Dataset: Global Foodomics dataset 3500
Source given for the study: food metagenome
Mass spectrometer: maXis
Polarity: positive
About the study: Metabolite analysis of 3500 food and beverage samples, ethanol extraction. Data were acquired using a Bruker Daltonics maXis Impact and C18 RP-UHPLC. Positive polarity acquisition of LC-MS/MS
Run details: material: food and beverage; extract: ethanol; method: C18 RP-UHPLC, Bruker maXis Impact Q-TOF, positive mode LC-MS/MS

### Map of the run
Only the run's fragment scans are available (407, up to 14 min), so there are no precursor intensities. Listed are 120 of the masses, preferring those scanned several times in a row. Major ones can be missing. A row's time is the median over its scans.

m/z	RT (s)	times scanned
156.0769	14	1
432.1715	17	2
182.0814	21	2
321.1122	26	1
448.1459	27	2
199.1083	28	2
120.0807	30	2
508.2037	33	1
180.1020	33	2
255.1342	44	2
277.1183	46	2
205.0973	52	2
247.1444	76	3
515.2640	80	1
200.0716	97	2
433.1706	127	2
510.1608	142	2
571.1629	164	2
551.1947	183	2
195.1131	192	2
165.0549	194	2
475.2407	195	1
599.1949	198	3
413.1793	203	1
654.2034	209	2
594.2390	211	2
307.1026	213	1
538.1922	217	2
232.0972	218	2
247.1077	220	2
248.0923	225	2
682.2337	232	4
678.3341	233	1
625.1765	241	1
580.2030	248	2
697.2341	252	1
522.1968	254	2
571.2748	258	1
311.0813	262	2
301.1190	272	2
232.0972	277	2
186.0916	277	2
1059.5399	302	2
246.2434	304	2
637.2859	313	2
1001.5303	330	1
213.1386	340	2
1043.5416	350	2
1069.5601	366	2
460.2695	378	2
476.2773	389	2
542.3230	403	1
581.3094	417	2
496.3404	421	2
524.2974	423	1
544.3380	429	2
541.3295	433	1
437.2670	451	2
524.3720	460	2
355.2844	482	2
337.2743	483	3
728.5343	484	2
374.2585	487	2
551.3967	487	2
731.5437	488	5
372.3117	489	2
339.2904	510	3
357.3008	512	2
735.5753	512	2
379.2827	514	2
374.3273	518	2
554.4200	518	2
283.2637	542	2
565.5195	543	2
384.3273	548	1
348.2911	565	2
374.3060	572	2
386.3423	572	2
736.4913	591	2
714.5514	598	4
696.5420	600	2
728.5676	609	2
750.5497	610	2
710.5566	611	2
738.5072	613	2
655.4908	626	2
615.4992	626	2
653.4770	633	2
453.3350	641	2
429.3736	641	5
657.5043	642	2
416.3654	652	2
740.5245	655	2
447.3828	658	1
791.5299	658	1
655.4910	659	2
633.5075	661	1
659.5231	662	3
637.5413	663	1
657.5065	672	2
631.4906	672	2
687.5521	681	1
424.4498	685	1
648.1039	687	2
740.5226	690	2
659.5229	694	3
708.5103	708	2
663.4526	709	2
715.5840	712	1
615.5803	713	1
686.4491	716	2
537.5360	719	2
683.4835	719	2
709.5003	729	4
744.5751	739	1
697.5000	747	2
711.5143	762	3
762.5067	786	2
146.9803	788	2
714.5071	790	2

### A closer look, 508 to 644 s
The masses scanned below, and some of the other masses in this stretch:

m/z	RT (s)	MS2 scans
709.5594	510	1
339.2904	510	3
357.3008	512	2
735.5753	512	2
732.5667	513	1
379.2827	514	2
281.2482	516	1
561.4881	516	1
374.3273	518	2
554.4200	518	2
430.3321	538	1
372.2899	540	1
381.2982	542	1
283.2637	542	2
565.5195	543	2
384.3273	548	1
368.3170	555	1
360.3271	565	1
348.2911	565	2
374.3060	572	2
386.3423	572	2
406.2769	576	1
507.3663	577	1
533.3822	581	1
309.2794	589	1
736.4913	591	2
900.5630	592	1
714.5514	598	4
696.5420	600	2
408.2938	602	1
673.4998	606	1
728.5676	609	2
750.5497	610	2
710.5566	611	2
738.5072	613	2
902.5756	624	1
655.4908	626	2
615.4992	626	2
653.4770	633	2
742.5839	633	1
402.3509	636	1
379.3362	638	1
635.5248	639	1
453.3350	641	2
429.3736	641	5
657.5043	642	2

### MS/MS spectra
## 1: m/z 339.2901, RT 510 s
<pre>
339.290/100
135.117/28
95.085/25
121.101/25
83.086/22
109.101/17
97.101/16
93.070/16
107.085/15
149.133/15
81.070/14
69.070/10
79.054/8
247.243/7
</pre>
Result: The ion is C21H39O3+. Confidence 1.00. Likely class: Glycerolipids.
Peak assignments: 339.290 C21H39O3+ (precursor); 149.133 C11H17+; 135.117 C10H15+; 121.101 C9H13+; 109.101 C8H13+; 107.085 C8H11+; 97.101 C7H13+; 95.085 C7H11+; 93.070 C7H9+; 83.086 C6H11+; 81.070 C6H9+; 79.054 C6H7+; 69.070 C5H9+

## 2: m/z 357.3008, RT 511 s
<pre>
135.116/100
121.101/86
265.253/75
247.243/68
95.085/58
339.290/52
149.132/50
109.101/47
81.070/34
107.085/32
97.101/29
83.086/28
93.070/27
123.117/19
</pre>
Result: [M+H]+ of MG 18:1, C21H40O4; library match, given at the level the spectrum supports. Class: monoacylglycerol.
Peak assignments: 339.290 C21H39O3+ (H2O lost); 265.253 C18H33O+ (C3H8O3 lost); 247.243 C18H31+; 149.132 C11H17+; 135.116 C10H15+; 123.117 C9H15+; 121.101 C9H13+; 109.101 C8H13+; 107.085 C8H11+; 97.101 C7H13+; 95.085 C7H11+; 93.070 C7H9+; 83.086 C6H11+; 81.070 C6H9+

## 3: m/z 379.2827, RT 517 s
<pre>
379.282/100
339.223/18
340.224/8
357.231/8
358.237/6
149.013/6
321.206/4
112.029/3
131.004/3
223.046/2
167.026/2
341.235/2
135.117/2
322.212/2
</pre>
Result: Appears at about the same time as scan 2, and together they fit one molecule, C21H40O4, as [M+H]+ there and [M+Na]+ here. The ion is then C21H40NaO4+.

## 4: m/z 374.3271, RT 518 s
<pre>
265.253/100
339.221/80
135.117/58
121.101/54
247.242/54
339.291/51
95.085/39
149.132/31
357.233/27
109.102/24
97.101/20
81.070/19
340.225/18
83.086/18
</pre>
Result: Lipid MG 18:1 (C21H40O4, [M+NH4]+); chains and positions are not fixed. Confidence 0.93.
Peak assignments: 265.253 C18H33O+; 247.242 C18H31+; 149.132 C11H17+; 135.117 C10H15+; 121.101 C9H13+; 109.102 C8H13+; 97.101 C7H13+; 95.085 C7H11+; 83.086 C6H11+; 81.070 C6H9+

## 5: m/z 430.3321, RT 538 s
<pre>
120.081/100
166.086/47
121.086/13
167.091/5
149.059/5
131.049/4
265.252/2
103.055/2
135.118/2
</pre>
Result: Ion C27H44NO3+, likely [M+H]+ of C27H43NO3; structure open. Confidence 1.00. Likely class: Carboxylic acids and derivatives.
Peak assignments: 166.086 C9H12NO2+; 149.059 C9H9O2+; 131.049 C9H7O+; 120.081 C8H10N+

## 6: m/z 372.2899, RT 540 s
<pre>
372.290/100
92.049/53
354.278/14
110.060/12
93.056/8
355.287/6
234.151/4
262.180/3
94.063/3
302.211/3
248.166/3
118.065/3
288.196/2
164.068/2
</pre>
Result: A weak lead: FA 18:2 ester of 3-pyridinemethanol, C24H37NO2, [M+H]+. Confidence 0.55.
Peak assignments: 372.290 C24H38NO2+ (precursor); 355.287 C24H37NO+•; 354.278 C24H36NO+ (H2O lost); 302.211 C19H28NO2+ (C5H10 lost); 288.196 C18H26NO2+ (C6H12 lost); 262.180 C16H24NO2+; 118.065 C8H8N+; 110.060 C6H8NO+; 92.049 C6H6N+

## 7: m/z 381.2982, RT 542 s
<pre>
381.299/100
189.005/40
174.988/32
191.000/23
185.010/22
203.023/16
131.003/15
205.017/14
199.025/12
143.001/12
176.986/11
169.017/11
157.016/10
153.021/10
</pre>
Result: Best ion formula, uncertain: C21H42NaO4+. A better scan would help confirm this. Much of the strong signal is not assigned to this ion.

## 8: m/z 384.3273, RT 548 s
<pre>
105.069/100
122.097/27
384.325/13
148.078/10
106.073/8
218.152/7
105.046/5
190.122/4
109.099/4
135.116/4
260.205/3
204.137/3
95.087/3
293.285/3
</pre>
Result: Formula candidates: C26H42NO+ 0.29. By mass alone: 105.069 C8H9+.

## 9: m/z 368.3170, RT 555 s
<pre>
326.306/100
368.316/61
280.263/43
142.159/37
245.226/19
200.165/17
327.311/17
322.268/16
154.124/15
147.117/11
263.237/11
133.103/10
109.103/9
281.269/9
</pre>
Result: Best ion formula, uncertain: C22H42NO3+.

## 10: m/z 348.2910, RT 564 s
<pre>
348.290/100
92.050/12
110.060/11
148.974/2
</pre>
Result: Best ion formula, uncertain: C22H38NO2+. Confidence 0.84.
Peak assignments: 348.290 C22H38NO2+ (precursor); 110.060 C6H8NO+; 92.050 C6H6N+

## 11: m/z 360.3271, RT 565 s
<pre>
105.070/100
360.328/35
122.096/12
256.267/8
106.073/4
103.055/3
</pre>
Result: [M+H]+ of C24H41NO; probably C16 0 N-Acyl 2-phenylethylamine, CCCCCCCCCCCCCCCC(=O)NCCc1ccccc1 or a near isomer. Confidence 0.80. Likely class: Fatty Acyls.
Peak assignments: 360.328 C24H42NO+ (precursor); 122.096 C8H12N+; 105.070 C8H9+

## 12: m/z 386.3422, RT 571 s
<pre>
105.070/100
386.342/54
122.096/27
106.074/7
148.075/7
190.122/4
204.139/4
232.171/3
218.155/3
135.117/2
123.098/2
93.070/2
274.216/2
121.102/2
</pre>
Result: A weak lead: FA 18:1 amide of phenethylamine, C26H43NO, [M+H]+. Confidence 0.52.
Peak assignments: 190.122 C12H16NO+; 148.075 C9H10NO+; 122.096 C8H12N+; 105.070 C8H9+

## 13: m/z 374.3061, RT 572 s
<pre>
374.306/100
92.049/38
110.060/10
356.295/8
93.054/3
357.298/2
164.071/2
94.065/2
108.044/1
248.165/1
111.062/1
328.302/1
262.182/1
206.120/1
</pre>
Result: The ion is C24H40NO2+. Confidence 1.00. Likely class: Pyridines and derivatives.
Peak assignments: 374.306 C24H40NO2+ (precursor); 356.295 C24H38NO+ (H2O lost); 164.071 C9H10NO2+; 110.060 C6H8NO+; 94.065 C6H8N+; 92.049 C6H6N+

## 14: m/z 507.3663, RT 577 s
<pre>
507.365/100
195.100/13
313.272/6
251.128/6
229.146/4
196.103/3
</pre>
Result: Best ion formula, uncertain: C28H52NaO6+.
Peak assignments: 507.365 C28H52NaO6+ (precursor); 251.128 C14H19O4+; 195.100 C9H16NaO3+

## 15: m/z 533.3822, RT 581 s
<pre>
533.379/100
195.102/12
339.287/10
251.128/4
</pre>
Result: Ion C30H54NaO6+, likely [M+Na]+ of C30H54O6; structure open. Confidence 0.86. Likely class: Glycerolipids.
Peak assignments: 533.379 C30H54NaO6+ (precursor); 339.287 C19H40NaO3+; 251.128 C14H19O4+; 195.102 C11H15O3+

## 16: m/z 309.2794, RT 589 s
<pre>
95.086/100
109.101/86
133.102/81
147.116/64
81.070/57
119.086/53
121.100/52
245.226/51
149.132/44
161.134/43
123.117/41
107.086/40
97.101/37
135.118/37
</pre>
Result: A weak lead: FA 18:2 ethyl ester, C20H36O2, [M+H]+. Confidence 0.57.
Peak assignments: 245.226 C18H29+; 149.132 C11H17+; 147.116 C11H15+; 135.118 C10H15+; 133.102 C10H13+; 123.117 C9H15+; 121.100 C9H13+; 119.086 C9H11+; 109.101 C8H13+; 107.086 C8H11+; 97.101 C7H13+; 95.086 C7H11+; 81.070 C6H9+

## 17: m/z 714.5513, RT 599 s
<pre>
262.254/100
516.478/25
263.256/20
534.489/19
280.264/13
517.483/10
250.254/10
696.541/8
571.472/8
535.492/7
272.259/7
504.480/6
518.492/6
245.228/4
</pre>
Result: A weak lead: HexCer 34:2;O3, C40H75NO9, [M+H]+. Confidence 0.53.
Peak assignments: 696.541 C40H74NO8+ (H2O lost); 571.472 C37H63O4+; 534.489 C34H64NO3+; 518.492 C34H64NO2+; 516.478 C34H62NO2+; 280.264 C18H34NO+; 272.259 C16H34NO2+; 262.254 C18H32N+; 250.254 C17H32N+

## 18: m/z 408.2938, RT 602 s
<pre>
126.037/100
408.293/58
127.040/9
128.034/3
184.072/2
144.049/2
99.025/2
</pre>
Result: Ion C24H42NO2S+, likely [M+H]+ of C24H41NO2S; structure open. Confidence 0.82.
Peak assignments: 408.293 C24H42NO2S+ (precursor); 126.037 C6H8NS+

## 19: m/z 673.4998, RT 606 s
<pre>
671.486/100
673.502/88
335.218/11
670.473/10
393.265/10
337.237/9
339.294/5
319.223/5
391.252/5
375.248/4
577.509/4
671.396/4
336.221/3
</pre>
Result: Best ion formula, uncertain: C39H70NaO7+.

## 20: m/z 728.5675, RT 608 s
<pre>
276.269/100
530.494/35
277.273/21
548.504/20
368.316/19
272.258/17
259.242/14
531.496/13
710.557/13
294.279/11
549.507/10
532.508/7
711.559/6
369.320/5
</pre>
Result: Lipid HexCer 35:2;O3 (C41H77NO9, [M+H]+); chains and positions are not fixed. Confidence 0.96.
Peak assignments: 710.557 C41H76NO8+ (H2O lost); 548.504 C35H66NO3+; 532.508 C35H66NO2+; 530.494 C35H64NO2+; 368.316 C22H42NO3+; 294.279 C19H36NO+; 276.269 C19H34N+; 272.258 C16H34NO2+; 259.242 C19H31+

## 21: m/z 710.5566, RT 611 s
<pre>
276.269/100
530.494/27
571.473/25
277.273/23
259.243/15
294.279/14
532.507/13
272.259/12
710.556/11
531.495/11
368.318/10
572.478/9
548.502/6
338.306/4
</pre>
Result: Appears at about the same time as scan 20, and the two masses fit one molecule, C41H77NO9, as [M+H]+ there and [M+H-H2O]+ here. So this ion is probably C41H76NO8+.
Peak assignments: 710.556 C41H76NO8+ (precursor); 548.502 C35H66NO3+; 532.507 C35H66NO2+; 530.494 C35H64NO2+; 338.306 C21H40NO2+; 294.279 C19H36NO+; 276.269 C19H34N+; 272.259 C16H34NO2+

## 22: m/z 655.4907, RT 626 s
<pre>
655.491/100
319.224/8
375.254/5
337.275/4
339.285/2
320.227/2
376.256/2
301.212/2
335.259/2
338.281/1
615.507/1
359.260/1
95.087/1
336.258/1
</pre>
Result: Ion C39H68NaO6+, likely [M+Na]+ of C39H68O6; structure open.

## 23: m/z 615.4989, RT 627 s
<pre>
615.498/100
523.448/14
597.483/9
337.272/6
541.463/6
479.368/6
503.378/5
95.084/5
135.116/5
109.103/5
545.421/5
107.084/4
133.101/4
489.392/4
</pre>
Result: Best ion formula, uncertain: C39H67O5+.

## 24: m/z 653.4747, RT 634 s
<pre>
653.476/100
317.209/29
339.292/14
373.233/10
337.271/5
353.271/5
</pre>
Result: Best ion formula, uncertain: C39H66NaO6+.
Peak assignments: 653.476 C39H66NaO6+ (precursor); 337.271 C19H38NaO3+; 317.209 C18H30NaO3+

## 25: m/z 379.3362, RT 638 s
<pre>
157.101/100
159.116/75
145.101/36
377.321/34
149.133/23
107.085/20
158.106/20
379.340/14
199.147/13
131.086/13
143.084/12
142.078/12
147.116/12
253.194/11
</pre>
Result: Ion C28H43+, likely [M+H-2H2O]+ of C28H46O2; structure open. Confidence 0.76. Likely class: Steroids and steroid derivatives.
Peak assignments: 379.340 C28H43+ (precursor); 159.116 C12H15+; 157.101 C12H13+; 149.133 C11H17+; 145.101 C11H13+; 142.078 C11H10+•; 131.086 C10H11+; 107.085 C8H11+

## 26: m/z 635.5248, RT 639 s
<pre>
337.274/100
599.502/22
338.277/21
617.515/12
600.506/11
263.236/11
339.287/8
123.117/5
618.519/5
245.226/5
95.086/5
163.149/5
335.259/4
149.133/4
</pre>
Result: Best ion formula, uncertain: C39H71O6+.
Peak assignments: 617.515 C39H69O5+ (H2O lost); 599.502 C39H67O4+ (2 H2O lost); 337.274 C21H37O3+; 335.259 C21H35O3+; 263.236 C18H31O+; 245.226 C18H29+; 149.133 C11H17+; 123.117 C9H15+; 95.086 C7H11+

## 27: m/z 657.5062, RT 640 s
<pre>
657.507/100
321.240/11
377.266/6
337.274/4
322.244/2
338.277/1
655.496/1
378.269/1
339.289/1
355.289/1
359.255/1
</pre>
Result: Best ion formula, uncertain: C39H70NaO6+. Confidence 0.73.
Peak assignments: 657.507 C39H70NaO6+ (precursor); 377.266 C21H38NaO4+; 359.255 C21H36NaO3+; 339.289 C21H39O3+; 337.274 C21H37O3+; 321.240 C18H34NaO3+

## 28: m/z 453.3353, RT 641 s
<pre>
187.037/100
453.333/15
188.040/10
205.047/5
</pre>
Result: Best ion formula, uncertain: C28H46NaO3+. Confidence 0.58.
Ranked candidates for C28H46O3 [M+Na]+: Cc1c(O)cc2c(c1C=O)OC(C)(CCCC(C)CCCC(C)CCCC(C)C)CC2 (0.11); Cc1cc(O)c(C=O)c2c1OC(C)(CCCC(C)CCCC(C)CCCC(C)C)CC2 (0.10); CC(=O)c1c(O)ccc2c1OC(C)(CCCC(C)CCCC(C)CCCC(C)C)CC2 (0.06); CC(=O)c1cc2c(cc1O)OC(C)(CCCC(C)CCCC(C)CCCC(C)C)CC2 (0.04); something else (0.69)
Peak assignments: 453.333 C28H46NaO3+ (precursor); 187.037 C9H8NaO3+

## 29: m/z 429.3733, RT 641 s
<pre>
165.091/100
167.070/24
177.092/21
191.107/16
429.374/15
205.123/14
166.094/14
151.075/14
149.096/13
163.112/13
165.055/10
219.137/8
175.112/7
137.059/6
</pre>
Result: Best ion formula, uncertain: C29H49O2+. Confidence 0.58.
Peak assignments: 429.374 C29H49O2+ (precursor); 219.137 C14H19O2+; 205.123 C13H17O2+; 191.107 C12H15O2+; 177.092 C11H13O2+; 175.112 C12H15O+; 165.091 C10H13O2+; 163.112 C11H15O+; 151.075 C9H11O2+; 149.096 C10H13O+

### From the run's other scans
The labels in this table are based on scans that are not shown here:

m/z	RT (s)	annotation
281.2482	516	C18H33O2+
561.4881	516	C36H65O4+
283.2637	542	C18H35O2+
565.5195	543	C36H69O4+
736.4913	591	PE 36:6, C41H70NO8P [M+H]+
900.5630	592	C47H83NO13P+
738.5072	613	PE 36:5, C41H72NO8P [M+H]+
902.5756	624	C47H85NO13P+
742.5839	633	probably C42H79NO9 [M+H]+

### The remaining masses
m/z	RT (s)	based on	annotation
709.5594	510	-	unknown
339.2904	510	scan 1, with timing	probably [M+H-H2O]+ of the molecule that gives 357.3008 (putatively MG 18:1)
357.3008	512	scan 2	putatively MG 18:1, C21H40O4 [M+H]+
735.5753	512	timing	probably [2M+Na]+ of the molecule that gives 357.3008 (putatively MG 18:1)
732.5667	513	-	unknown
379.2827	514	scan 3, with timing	probably [M+Na]+ of the molecule that gives 357.3008 (putatively MG 18:1)
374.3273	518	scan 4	MG 18:1, C21H40O4 [M+NH4]+
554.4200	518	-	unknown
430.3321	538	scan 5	probably C27H43NO3 [M+H]+
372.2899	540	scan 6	tentatively FA 18:2 ester of 3-pyridinemethanol, C24H37NO2 [M+H]+
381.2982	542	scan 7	tentatively C21H42NaO4+ (the spectrum may be mixed)
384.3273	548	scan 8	unknown
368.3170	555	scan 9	tentatively C22H42NO3+
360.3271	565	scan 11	likely C16 0 N-Acyl 2-phenylethylamine or an isomer, C24H41NO [M+H]+
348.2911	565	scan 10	tentatively C22H38NO2+
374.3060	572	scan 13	C24H40NO2+
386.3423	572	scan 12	tentatively FA 18:1 amide of phenethylamine, C26H43NO [M+H]+
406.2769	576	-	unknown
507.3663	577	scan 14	tentatively C28H52NaO6+
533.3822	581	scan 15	probably C30H54O6 [M+Na]+
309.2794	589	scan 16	tentatively FA 18:2 ethyl ester, C20H36O2 [M+H]+
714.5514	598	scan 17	tentatively HexCer 34:2;O3, C40H75NO9 [M+H]+
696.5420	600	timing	probably [M+H-H2O]+ of the molecule that gives 714.5514 (tentatively HexCer 34:2;O3)
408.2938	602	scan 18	probably C24H41NO2S [M+H]+
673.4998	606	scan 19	tentatively C39H70NaO7+
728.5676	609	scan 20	HexCer 35:2;O3, C41H77NO9 [M+H]+
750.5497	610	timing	probably [M+Na]+ of the molecule that gives 728.5676 (HexCer 35:2;O3)
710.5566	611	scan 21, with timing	probably [M+H-H2O]+ of the molecule that gives 728.5676 (HexCer 35:2;O3)
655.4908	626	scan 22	probably C39H68O6 [M+Na]+
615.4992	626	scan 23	tentatively C39H67O5+
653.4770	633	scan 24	tentatively C39H66NaO6+
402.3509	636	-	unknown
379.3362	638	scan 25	probably C28H46O2 [M+H-2H2O]+
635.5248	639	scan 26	tentatively C39H71O6+
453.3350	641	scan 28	tentatively C28H46NaO3+
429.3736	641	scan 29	tentatively C29H49O2+
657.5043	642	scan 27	tentatively C39H70NaO6+

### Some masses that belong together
- At 512 s, 4 masses probably come from one molecule, putatively MG 18:1 (C21H40O4): 357.3008 [M+H]+, 379.2827 [M+Na]+, 339.2904 [M+H-H2O]+ and 735.5753 [2M+Na]+.
- At 598 s, 2 masses probably come from one molecule, tentatively HexCer 34:2;O3 (C40H75NO9): 714.5514 [M+H]+ and 696.5420 [M+H-H2O]+.
- At 609 s, 3 masses probably come from one molecule, HexCer 35:2;O3 (C41H77NO9): 728.5676 [M+H]+, 750.5497 [M+Na]+ and 710.5566 [M+H-H2O]+.